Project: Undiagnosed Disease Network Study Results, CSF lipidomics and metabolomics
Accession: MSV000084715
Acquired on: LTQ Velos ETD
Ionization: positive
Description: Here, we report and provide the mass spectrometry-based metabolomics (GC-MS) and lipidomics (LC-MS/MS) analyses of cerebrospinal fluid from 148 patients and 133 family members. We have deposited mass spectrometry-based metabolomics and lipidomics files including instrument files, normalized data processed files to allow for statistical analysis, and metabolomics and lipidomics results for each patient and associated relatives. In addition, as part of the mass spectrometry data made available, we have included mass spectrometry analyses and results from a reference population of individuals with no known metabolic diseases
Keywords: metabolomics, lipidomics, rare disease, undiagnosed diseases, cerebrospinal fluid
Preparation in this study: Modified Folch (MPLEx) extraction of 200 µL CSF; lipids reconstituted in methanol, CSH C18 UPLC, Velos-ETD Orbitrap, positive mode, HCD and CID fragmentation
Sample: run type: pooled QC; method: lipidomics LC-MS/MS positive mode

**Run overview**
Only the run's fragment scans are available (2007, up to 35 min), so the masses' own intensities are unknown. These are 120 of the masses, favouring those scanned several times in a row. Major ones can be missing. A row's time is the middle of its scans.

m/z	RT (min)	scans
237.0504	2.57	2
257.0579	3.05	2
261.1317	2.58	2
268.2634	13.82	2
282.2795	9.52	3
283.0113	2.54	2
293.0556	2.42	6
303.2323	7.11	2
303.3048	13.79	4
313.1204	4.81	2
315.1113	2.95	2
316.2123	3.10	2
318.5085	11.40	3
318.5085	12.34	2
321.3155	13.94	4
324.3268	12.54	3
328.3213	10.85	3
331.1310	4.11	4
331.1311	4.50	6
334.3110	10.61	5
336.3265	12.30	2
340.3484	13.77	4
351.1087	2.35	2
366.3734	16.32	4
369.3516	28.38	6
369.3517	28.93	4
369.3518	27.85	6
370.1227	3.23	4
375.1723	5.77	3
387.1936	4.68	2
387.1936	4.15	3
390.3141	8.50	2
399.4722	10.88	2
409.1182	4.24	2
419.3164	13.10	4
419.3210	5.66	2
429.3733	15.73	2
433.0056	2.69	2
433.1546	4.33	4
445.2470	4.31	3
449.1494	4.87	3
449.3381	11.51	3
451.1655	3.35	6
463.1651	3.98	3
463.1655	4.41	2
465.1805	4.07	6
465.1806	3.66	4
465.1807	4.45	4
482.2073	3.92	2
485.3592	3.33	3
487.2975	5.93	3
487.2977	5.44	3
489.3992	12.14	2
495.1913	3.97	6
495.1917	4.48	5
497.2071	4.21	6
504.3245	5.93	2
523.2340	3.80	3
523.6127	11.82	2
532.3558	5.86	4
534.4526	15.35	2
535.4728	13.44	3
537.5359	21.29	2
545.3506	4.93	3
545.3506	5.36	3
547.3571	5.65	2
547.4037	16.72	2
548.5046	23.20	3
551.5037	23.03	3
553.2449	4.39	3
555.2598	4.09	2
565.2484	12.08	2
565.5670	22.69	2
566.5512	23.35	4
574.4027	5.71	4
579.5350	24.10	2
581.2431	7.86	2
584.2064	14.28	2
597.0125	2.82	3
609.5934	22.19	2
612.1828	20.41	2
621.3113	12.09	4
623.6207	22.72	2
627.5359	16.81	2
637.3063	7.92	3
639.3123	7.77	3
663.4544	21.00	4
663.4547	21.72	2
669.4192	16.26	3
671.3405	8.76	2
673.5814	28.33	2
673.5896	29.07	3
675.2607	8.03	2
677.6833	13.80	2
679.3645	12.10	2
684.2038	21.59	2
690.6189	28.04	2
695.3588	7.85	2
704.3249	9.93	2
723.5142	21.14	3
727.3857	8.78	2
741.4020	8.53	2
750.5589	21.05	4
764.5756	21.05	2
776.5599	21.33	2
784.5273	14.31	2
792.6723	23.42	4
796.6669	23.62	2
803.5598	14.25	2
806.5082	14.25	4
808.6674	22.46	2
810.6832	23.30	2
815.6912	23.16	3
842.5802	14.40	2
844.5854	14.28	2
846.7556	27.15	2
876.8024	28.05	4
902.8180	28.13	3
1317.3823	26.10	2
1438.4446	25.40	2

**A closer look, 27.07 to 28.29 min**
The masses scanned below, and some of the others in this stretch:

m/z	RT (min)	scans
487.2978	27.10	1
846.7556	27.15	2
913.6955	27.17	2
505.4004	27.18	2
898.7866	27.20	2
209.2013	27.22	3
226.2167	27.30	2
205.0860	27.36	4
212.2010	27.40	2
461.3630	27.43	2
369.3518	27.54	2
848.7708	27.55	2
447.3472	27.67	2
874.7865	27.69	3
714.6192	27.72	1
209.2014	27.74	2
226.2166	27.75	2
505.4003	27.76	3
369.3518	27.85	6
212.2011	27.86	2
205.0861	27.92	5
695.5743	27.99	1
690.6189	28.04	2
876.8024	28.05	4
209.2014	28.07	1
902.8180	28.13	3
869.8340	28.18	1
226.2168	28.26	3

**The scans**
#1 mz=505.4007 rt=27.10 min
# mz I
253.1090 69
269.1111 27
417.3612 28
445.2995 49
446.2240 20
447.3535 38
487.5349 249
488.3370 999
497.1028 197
Tentative composition C30H53N2O4+. This scan alone may not settle the call. Some main peaks are unassigned, so the spectrum may be mixed.

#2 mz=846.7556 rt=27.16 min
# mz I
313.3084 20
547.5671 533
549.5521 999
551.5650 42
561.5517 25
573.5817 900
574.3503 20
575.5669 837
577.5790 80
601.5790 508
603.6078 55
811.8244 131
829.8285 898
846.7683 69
Tentative composition C53H100NO6+.

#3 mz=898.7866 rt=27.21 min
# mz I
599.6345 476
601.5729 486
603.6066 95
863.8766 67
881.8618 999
Tentative composition C57H104NO6+. Some main peaks are unassigned, so the spectrum may be mixed.

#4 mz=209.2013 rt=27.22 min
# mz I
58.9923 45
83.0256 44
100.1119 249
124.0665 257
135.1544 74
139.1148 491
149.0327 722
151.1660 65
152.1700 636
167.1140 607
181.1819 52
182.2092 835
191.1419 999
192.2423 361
Ion formula C13H25N2+; adduct and structure open. This scan alone may not settle the call.

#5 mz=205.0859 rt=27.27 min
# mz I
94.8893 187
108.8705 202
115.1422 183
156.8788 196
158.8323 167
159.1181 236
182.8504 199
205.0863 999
Tentative composition C12H13O3+. This scan alone may not settle the call.

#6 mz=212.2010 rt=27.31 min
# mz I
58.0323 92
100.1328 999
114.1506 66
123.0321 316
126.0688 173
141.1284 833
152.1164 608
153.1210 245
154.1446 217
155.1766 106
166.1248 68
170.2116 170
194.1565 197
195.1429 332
Tentative composition C13H26NO+. Some main peaks are unassigned, so the spectrum may be mixed.

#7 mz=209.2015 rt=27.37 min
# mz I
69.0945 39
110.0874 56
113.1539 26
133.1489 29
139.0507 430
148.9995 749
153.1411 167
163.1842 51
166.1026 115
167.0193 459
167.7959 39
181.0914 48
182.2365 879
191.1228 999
Ion formula C13H25N2+; adduct and structure open. This scan alone may not settle the call.

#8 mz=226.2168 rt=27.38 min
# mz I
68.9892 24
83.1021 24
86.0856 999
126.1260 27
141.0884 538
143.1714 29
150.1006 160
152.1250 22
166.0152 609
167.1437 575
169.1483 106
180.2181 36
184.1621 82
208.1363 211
Tentative composition C14H28NO+. This scan alone may not settle the call.

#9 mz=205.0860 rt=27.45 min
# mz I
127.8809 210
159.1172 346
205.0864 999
Tentative composition C12H13O3+. This scan alone may not settle the call.

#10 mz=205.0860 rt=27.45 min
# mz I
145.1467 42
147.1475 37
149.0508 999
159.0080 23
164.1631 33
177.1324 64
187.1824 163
Tentative composition C12H13O3+. This scan alone may not settle the call. Some main peaks are unassigned, so the spectrum may be mixed.

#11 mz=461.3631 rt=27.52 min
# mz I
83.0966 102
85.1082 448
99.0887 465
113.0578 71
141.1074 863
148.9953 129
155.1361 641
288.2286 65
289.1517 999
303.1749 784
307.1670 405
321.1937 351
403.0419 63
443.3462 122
Ion formula C29H49O4+; adduct and structure open. This scan alone may not settle the call. Some main peaks are unassigned, so the spectrum may be mixed.

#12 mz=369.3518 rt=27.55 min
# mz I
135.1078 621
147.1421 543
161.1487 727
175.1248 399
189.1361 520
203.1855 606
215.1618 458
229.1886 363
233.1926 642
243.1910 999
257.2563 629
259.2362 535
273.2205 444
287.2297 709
Tentative composition C27H45+. This scan alone may not settle the call. Some main peaks are unassigned, so the spectrum may be mixed.

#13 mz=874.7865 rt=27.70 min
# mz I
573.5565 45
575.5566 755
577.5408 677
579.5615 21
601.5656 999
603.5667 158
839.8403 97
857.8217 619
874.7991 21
Tentative composition C55H104NO6+. This scan alone may not settle the call.

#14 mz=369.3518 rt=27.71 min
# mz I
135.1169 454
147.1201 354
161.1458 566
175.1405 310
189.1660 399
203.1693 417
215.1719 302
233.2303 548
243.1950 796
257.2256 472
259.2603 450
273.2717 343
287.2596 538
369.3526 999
Tentative composition C27H45+. This scan alone may not settle the call. Some main peaks are unassigned, so the spectrum may be mixed.

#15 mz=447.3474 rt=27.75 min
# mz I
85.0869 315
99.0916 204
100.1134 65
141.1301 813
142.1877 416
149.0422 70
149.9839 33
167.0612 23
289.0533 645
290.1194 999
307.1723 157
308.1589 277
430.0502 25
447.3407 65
Ion formula C28H47O4+; adduct and structure open. This scan alone may not settle the call. Some main peaks are unassigned, so the spectrum may be mixed.

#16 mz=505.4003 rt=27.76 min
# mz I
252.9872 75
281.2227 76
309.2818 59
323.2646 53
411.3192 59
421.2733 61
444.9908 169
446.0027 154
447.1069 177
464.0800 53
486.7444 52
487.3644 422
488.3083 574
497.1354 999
Tentative composition C30H53N2O4+. This scan alone may not settle the call.

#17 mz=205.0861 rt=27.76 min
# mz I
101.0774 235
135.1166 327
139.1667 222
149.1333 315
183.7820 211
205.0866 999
Tentative composition C12H13O3+.

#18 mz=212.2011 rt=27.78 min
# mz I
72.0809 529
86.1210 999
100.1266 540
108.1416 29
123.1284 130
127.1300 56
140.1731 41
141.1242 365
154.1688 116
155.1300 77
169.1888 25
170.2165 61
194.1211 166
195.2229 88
Tentative composition C13H26NO+. Some main peaks are unassigned, so the spectrum may be mixed.

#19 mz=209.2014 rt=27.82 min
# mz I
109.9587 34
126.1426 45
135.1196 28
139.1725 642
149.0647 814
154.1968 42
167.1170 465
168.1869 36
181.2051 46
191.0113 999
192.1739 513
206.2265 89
Ion formula C13H25N2+; adduct and structure open. This scan alone may not settle the call.

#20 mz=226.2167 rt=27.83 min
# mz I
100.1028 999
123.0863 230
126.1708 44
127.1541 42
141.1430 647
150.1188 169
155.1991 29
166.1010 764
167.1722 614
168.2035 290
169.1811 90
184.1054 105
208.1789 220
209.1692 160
Tentative composition C14H28NO+. This scan alone may not settle the call. Some main peaks are unassigned, so the spectrum may be mixed.

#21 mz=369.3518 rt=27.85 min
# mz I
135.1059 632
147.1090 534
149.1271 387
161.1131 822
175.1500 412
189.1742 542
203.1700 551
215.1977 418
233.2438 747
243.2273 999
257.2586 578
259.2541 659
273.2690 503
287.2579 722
Tentative composition C27H45+. This scan alone may not settle the call. Some main peaks are unassigned, so the spectrum may be mixed.

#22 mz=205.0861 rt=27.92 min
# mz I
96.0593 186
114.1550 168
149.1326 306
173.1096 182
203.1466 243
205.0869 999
Tentative composition C12H13O3+.

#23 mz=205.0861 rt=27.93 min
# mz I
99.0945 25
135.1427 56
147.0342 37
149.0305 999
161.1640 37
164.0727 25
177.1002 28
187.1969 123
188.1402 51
Tentative composition C12H13O3+. This scan alone may not settle the call. Some main peaks are unassigned, so the spectrum may be mixed.

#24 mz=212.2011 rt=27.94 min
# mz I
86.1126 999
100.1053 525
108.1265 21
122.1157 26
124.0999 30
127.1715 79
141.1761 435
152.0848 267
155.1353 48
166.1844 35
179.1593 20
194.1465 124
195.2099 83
Tentative composition C13H26NO+. Some main peaks are unassigned, so the spectrum may be mixed.

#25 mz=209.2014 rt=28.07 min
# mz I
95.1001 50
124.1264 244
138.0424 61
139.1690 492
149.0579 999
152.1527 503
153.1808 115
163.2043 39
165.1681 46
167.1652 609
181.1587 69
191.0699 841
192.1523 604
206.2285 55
Ion formula C13H25N2+; adduct and structure open. This scan alone may not settle the call.

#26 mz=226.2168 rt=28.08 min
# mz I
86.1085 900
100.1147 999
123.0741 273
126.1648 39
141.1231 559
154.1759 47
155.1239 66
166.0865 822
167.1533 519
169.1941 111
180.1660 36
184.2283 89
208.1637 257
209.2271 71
Tentative composition C14H28NO+. This scan alone may not settle the call. Some main peaks are unassigned, so the spectrum may be mixed.

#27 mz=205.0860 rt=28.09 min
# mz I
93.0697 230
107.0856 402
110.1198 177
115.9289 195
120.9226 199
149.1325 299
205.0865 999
Tentative composition C12H13O3+.

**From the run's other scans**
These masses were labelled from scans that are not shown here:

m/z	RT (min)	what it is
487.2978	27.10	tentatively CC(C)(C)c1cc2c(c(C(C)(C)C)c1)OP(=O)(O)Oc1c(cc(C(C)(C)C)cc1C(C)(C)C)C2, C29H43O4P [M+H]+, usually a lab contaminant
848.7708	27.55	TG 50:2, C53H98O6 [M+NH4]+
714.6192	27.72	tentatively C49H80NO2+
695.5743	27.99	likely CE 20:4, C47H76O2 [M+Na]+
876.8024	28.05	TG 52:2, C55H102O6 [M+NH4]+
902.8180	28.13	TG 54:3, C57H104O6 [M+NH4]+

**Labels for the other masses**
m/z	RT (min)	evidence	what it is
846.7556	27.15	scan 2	tentatively C53H100NO6+
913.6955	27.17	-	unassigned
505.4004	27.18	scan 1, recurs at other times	tentatively C30H53N2O4+ (the spectrum may be mixed) (perhaps background, or a peak's tail)
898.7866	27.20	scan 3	tentatively C57H104NO6+ (the spectrum may be mixed)
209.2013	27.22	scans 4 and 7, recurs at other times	probably C13H25N2+ (perhaps background, or a peak's tail)
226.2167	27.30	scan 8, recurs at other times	tentatively C14H28NO+ (perhaps background, or a peak's tail)
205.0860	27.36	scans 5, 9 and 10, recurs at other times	tentatively C12H13O3+ (perhaps background, or a peak's tail)
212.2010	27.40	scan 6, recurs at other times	tentatively C13H26NO+ (the spectrum may be mixed) (perhaps background, or a peak's tail)
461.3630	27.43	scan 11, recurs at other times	probably C29H49O4+ (the spectrum may be mixed) (perhaps background, or a peak's tail)
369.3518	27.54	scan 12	tentatively C27H45+ (the spectrum may be mixed)
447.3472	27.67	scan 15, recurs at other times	probably C28H47O4+ (the spectrum may be mixed) (perhaps background, or a peak's tail)
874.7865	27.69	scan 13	tentatively C55H104NO6+
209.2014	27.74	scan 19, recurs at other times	probably C13H25N2+ (perhaps background, or a peak's tail)
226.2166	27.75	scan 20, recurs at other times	tentatively C14H28NO+ (the spectrum may be mixed) (perhaps background, or a peak's tail)
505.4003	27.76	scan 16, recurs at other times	tentatively C30H53N2O4+ (perhaps background, or a peak's tail)
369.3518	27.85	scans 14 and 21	tentatively C27H45+ (the spectrum may be mixed)
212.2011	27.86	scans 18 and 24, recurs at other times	tentatively C13H26NO+ (the spectrum may be mixed) (perhaps background, or a peak's tail)
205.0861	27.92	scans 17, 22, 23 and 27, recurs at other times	tentatively C12H13O3+ (perhaps background, or a peak's tail)
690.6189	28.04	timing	probably [M+NH4]+ of the molecule that gives 695.5743 (likely CE 20:4)
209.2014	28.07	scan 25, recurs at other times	probably C13H25N2+ (perhaps background, or a peak's tail)
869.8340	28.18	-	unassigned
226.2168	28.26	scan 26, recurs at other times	tentatively C14H28NO+ (the spectrum may be mixed) (perhaps background, or a peak's tail)

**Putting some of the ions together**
- At 27.99 min, 2 masses probably come from one molecule, likely CE 20:4 (C47H76O2): 695.5743 [M+Na]+ and 690.6189 [M+NH4]+.